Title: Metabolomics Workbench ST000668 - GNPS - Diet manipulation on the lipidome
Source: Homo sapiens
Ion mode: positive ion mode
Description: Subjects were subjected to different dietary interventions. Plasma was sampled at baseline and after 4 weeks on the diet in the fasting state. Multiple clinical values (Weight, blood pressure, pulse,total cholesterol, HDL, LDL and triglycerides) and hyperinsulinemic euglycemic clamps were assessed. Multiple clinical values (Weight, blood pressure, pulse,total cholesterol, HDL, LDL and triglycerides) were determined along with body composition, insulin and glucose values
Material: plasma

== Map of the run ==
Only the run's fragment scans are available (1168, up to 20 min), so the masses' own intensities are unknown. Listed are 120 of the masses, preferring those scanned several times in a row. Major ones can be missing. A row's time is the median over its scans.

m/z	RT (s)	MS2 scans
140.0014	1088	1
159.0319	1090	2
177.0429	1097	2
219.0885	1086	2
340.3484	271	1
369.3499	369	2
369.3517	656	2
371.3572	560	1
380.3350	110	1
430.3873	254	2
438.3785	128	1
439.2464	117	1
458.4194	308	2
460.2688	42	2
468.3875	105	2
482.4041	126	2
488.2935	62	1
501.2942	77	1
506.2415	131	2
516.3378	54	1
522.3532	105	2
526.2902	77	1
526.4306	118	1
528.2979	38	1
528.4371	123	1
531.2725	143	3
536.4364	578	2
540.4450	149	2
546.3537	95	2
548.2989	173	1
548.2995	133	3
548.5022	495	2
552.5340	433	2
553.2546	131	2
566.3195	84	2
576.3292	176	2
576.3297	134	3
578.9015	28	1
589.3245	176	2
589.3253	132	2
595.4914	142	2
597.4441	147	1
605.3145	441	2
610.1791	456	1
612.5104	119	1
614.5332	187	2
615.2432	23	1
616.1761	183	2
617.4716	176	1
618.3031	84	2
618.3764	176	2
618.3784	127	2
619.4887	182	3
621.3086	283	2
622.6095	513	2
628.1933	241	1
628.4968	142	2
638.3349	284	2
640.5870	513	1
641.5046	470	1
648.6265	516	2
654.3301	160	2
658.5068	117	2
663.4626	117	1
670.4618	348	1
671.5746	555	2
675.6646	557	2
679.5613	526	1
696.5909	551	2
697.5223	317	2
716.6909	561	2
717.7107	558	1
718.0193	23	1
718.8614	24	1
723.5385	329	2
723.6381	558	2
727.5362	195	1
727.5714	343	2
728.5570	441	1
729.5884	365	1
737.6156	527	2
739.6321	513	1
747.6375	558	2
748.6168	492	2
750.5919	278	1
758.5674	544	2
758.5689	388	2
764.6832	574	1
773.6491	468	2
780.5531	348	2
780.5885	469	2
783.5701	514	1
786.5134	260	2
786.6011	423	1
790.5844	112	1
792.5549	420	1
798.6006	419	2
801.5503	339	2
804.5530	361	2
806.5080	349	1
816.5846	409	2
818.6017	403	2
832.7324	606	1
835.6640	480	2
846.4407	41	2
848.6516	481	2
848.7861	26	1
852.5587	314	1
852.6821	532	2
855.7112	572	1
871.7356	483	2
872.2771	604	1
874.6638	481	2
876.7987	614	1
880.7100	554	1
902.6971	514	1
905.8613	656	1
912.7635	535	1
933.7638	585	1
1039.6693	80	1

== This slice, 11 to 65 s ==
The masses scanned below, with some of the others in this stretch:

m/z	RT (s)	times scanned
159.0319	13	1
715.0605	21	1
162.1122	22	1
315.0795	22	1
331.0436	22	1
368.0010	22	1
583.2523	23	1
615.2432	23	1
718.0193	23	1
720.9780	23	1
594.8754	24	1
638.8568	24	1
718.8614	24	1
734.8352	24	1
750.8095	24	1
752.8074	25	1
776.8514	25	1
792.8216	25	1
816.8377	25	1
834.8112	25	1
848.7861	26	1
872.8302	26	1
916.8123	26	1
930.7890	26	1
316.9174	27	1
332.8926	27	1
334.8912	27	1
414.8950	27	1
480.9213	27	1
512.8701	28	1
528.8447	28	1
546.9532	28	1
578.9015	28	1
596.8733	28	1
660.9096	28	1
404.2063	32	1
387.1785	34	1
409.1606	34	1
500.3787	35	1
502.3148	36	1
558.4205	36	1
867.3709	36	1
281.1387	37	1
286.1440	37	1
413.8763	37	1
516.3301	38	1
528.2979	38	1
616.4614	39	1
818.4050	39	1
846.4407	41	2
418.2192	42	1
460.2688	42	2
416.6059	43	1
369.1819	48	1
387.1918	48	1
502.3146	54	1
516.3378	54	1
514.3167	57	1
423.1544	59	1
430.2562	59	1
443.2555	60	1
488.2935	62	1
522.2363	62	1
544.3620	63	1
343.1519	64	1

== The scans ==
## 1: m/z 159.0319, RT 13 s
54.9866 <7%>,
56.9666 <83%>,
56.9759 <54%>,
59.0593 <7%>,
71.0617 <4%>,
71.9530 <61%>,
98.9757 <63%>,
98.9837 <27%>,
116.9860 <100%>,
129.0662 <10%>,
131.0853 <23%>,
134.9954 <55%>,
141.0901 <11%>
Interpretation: Reads as inorganic or metal-containing ion. Estimated probability 0.80.

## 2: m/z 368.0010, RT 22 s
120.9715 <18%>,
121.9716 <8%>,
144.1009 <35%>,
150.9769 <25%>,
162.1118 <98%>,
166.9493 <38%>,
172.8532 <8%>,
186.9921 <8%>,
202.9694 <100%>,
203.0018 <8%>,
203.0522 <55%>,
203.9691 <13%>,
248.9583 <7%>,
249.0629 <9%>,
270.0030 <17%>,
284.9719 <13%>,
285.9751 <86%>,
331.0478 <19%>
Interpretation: Reads as inorganic or metal-containing ion. This scan alone may not settle the call. Estimated probability 0.78.

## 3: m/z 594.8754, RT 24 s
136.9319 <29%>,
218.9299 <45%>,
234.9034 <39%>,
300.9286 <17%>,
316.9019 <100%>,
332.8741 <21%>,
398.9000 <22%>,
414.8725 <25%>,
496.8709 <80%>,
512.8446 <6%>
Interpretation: Reads as inorganic or metal-containing ion. This scan alone may not settle the call. Estimated probability 0.78.

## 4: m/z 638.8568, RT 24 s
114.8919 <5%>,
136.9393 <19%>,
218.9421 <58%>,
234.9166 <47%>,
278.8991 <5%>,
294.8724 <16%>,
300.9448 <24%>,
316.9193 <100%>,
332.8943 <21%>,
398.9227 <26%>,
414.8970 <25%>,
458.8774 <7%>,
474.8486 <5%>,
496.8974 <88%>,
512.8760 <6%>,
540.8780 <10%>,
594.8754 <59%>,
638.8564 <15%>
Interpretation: Reads as inorganic or metal-containing ion. Estimated probability 0.80.

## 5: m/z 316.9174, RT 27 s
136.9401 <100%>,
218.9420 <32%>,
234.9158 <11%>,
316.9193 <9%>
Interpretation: Likely salt cluster ion: C4H9O8PNaK2+. Estimated probability 0.97.

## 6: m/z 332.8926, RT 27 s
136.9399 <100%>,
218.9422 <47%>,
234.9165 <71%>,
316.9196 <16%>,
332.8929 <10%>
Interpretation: Reads as inorganic or metal-containing ion. Estimated probability 0.80.

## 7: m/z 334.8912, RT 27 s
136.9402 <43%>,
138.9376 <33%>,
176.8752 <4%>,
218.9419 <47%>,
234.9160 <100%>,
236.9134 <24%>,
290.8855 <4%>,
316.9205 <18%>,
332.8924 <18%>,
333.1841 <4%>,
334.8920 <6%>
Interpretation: Reads as inorganic or metal-containing ion. Estimated probability 0.80.

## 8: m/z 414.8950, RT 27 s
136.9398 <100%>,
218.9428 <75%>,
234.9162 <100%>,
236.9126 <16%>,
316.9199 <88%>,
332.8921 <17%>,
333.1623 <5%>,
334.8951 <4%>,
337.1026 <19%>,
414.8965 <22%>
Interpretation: Reads as inorganic or metal-containing ion. Estimated probability 0.80.

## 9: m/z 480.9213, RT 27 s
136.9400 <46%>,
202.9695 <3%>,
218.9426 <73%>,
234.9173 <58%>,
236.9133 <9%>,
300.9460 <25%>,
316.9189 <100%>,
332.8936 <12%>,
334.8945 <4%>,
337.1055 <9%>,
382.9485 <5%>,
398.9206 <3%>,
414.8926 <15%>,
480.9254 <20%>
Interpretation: Reads as inorganic or metal-containing ion. Estimated probability 0.80.

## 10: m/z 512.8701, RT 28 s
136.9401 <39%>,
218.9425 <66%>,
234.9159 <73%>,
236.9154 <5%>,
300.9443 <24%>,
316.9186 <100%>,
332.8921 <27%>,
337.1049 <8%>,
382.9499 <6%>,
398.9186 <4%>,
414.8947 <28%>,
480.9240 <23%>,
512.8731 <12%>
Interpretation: Reads as inorganic or metal-containing ion. Estimated probability 0.80.

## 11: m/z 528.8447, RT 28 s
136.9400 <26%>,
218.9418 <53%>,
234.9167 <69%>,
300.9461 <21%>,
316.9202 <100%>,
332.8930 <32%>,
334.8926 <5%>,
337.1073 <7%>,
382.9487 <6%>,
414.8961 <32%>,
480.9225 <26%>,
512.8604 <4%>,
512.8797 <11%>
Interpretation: Reads as inorganic or metal-containing ion. This scan alone may not settle the call. Estimated probability 0.77.

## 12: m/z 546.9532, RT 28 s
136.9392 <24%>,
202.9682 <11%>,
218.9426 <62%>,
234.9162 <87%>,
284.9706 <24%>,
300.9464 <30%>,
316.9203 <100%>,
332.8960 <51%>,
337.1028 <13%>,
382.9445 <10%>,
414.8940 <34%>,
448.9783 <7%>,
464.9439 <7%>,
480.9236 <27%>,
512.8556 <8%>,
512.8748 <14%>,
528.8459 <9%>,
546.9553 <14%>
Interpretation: Reads as inorganic or metal-containing ion. Estimated probability 0.80.

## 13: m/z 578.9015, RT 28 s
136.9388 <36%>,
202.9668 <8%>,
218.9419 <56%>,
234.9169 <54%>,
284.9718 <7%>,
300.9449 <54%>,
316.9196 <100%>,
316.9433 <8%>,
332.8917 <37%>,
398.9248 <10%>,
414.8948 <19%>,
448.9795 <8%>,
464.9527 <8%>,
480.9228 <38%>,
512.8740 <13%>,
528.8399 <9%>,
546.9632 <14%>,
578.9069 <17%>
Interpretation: Reads as inorganic or metal-containing ion. Estimated probability 0.80.

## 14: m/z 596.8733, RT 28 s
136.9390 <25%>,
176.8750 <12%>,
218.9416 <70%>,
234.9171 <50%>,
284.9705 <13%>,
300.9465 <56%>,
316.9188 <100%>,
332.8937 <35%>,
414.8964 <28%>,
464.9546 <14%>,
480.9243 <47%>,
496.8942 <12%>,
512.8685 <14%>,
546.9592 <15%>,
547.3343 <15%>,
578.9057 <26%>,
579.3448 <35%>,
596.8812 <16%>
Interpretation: Reads as inorganic or metal-containing ion. Estimated probability 0.80.

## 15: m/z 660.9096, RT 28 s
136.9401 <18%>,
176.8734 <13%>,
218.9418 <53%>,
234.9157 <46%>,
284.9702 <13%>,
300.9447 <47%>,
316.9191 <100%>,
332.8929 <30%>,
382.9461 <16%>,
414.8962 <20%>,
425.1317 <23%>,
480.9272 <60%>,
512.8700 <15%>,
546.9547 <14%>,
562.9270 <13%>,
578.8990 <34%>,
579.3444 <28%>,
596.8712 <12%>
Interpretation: Reads as inorganic or metal-containing ion. Estimated probability 0.80.

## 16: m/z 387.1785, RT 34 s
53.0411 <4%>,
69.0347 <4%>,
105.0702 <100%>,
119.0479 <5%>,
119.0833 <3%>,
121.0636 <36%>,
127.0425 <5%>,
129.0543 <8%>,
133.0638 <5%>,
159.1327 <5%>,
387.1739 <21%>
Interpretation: [M+H]+ of C22H26O6; best candidate, uncertain: Cc1ccc(C2OC3COC(c4ccc(C)cc4)OC3C(C(O)CO)O2)cc1. Estimated probability 0.59.
Candidates for C22H26O6 [M+H]+, with the chance of each: Cc1ccc(C2OC3COC(c4ccc(C)cc4)OC3C(C(O)CO)O2)cc1: 0.59; Cc1ccc(COC2OC3COC(c4ccc(C)cc4)OC3C(O)C2O)cc1: 0.05; something else: 0.36
Peak formulas, by exact mass: 69.0347 = C4H5O+; 105.0702 = C8H9+; 119.0479 = C8H7O+; 121.0636 = C8H9O+; 129.0543 = C6H9O3+; 133.0638 = C9H9O+

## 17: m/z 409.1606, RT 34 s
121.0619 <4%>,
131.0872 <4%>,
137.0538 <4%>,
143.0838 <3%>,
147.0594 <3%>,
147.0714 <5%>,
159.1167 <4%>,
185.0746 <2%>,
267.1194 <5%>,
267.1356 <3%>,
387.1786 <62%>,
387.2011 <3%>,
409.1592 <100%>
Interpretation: Appears at about the same time as scan 16, and together they fit one molecule, C22H26O6, as [M+H]+ there and [M+Na]+ here. That would make the ion C22H26NaO6+.

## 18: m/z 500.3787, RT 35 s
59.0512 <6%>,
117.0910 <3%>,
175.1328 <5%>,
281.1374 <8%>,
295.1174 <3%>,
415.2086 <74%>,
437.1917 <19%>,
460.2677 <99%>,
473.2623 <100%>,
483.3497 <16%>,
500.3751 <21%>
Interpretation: Ion formula probably C24H54NO9+. Some main peaks are unassigned, so the spectrum may be mixed.

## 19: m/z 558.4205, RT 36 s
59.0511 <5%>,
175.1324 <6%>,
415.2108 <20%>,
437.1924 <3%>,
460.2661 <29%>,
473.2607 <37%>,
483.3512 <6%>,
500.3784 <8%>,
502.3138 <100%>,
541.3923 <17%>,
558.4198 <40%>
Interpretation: Ion formula probably C27H60NO10+. Some main peaks are unassigned, so the spectrum may be mixed.

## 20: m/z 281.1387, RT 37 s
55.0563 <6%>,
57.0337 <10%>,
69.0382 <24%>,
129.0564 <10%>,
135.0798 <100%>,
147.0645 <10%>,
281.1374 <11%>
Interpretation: The ion is C15H21O5+. Estimated probability 0.99.
Peak formulas, by exact mass: 57.0337 = C3H5O+; 135.0798 = C9H11O+; 147.0645 = C6H11O4+; 281.1374 = C15H21O5+ precursor

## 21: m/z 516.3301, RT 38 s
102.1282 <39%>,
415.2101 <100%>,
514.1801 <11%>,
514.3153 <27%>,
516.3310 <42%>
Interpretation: By mass alone: 102.1282 C6H16N+. Tentative formulas, best first: C30H46NO6+ 0.44. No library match.

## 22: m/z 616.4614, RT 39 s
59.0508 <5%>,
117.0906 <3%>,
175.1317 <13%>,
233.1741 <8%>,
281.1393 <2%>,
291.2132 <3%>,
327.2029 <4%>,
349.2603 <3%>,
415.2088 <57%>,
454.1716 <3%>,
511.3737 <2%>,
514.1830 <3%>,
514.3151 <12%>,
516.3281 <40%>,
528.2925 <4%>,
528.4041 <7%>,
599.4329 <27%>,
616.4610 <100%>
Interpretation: Ion formula probably C30H66NO11+. This scan alone may not settle the call.

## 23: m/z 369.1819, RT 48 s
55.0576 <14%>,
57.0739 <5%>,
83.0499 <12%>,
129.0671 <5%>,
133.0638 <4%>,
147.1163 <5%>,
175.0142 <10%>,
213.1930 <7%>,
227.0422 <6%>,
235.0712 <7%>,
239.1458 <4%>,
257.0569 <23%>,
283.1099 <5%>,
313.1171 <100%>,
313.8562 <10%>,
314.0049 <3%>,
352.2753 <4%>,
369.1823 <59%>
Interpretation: Ion formula probably C21H25N2O4+. Estimated probability 0.73.
Peak formulas, by exact mass: 83.0499 = C5H7O+; 129.0671 = C5H9N2O2+; 147.1163 = C11H15+; 235.0712 = C11H11N2O4+; 257.0569 = C13H9N2O4+; 313.1171 = C17H17N2O4+; 369.1823 = C21H25N2O4+ precursor

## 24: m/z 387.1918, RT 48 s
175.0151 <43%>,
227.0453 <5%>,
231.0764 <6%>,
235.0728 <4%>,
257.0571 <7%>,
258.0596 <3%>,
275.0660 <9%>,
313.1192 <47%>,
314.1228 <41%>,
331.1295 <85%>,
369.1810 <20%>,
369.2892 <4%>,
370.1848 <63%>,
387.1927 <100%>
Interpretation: Ion formula probably C21H27N2O5+. This ion alone may not settle the call. Estimated probability 0.68.
Peak formulas, by exact mass: 227.0453 = C12H7N2O3+; 231.0764 = C12H11N2O3+; 235.0728 = C11H11N2O4+; 257.0571 = C13H9N2O4+; 275.0660 = C13H11N2O5+; 313.1192 = C17H17N2O4+; 331.1295 = C17H19N2O5+; 369.1810 = C21H25N2O4+; 387.1927 = C21H27N2O5+ precursor

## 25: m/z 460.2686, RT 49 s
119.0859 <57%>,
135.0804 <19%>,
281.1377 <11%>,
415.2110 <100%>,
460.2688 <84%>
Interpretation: Ion formula probably C26H38NO6+. Estimated probability 0.59.
Peak formulas, by exact mass: 119.0859 = C9H11+; 135.0804 = C9H11O+; 281.1377 = C15H21O5+; 415.2110 = C24H31O6+; 460.2688 = C26H38NO6+ precursor

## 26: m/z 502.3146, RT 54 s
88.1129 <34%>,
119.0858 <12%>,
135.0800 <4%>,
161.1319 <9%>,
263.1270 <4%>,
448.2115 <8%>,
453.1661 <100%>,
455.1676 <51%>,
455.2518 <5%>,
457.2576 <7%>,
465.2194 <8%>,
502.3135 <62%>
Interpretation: By mass alone: 119.0858 C9H11+, 88.1129 C5H14N+. No formula scored well. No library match.

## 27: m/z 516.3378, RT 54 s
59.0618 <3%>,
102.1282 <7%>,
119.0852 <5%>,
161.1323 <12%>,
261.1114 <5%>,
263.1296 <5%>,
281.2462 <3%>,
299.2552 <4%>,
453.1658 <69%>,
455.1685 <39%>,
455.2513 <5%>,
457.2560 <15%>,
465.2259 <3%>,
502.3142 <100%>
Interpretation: By mass alone: 161.1323 C12H17+, 102.1282 C6H16N+. No formula scored well. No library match.

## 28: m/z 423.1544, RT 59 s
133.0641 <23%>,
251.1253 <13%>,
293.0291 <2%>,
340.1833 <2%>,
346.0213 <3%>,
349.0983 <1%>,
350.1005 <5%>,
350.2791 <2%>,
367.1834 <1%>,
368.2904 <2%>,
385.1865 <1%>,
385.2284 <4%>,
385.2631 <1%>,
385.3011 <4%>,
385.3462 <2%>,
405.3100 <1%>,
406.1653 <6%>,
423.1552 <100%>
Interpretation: Tentative formulas, best first: C23H23N2O6+ 0.21. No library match.

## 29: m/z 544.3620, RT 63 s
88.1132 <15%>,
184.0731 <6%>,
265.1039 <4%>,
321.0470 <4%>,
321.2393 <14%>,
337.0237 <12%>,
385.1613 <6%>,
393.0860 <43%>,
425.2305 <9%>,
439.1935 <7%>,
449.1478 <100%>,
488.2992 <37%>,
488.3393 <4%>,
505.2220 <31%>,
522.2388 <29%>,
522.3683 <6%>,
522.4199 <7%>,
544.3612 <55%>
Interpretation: Neutral losses: C4H8 to 488.2992. By mass alone: 88.1132 C5H14N+. No formula scored well. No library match.

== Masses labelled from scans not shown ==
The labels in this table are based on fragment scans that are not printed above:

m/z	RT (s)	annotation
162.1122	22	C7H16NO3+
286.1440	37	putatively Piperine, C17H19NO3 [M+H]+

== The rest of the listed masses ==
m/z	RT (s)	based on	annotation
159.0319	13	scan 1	probably an inorganic or metal-containing ion
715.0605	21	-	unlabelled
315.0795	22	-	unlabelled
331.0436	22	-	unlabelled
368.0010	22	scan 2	probably an inorganic or metal-containing ion
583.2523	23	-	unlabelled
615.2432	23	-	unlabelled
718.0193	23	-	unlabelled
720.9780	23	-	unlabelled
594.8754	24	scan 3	probably an inorganic or metal-containing ion
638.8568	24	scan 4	probably an inorganic or metal-containing ion
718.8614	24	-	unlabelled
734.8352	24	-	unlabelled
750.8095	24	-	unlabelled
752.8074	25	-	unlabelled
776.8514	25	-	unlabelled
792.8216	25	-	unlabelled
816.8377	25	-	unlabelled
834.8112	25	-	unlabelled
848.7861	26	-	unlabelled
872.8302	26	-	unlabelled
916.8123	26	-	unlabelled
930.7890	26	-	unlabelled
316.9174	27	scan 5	probably a salt cluster ion
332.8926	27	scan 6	probably an inorganic or metal-containing ion
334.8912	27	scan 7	probably an inorganic or metal-containing ion
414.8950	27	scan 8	probably an inorganic or metal-containing ion
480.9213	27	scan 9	probably an inorganic or metal-containing ion
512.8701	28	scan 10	probably an inorganic or metal-containing ion
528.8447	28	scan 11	probably an inorganic or metal-containing ion
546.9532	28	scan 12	probably an inorganic or metal-containing ion
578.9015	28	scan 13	probably an inorganic or metal-containing ion
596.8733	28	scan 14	probably an inorganic or metal-containing ion
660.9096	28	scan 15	probably an inorganic or metal-containing ion
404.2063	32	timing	probably [M+NH4]+ of the molecule that gives 387.1785 (C22H26O6)
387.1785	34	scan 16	tentatively Cc1ccc(C2OC3COC(c4ccc(C)cc4)OC3C(C(O)CO)O2)cc1, C22H26O6 [M+H]+
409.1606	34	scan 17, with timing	probably [M+Na]+ of the molecule that gives 387.1785 (C22H26O6)
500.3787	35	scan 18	tentatively C24H54NO9+ (the spectrum may be mixed)
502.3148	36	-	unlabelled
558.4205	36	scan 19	tentatively C27H60NO10+ (the spectrum may be mixed)
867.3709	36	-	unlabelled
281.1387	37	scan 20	C15H21O5+
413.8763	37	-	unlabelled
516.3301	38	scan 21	unlabelled
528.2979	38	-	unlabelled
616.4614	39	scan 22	tentatively C30H66NO11+
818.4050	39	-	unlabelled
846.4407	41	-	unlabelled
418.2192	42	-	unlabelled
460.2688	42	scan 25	tentatively C26H38NO6+
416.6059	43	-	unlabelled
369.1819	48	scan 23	tentatively C21H25N2O4+
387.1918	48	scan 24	tentatively C21H27N2O5+
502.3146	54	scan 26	unlabelled
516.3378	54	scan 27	unlabelled
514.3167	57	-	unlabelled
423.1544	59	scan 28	unlabelled
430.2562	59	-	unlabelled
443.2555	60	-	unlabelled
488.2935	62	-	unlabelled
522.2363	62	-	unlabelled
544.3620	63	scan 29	unlabelled
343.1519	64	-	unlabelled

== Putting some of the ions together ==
- At 34 s, 3 masses probably come from one molecule, tentatively Cc1ccc(C2OC3COC(c4ccc(C)cc4)OC3C(C(O)CO)O2)cc1 (C22H26O6): 387.1785 [M+H]+, 409.1606 [M+Na]+ and 404.2063 [M+NH4]+.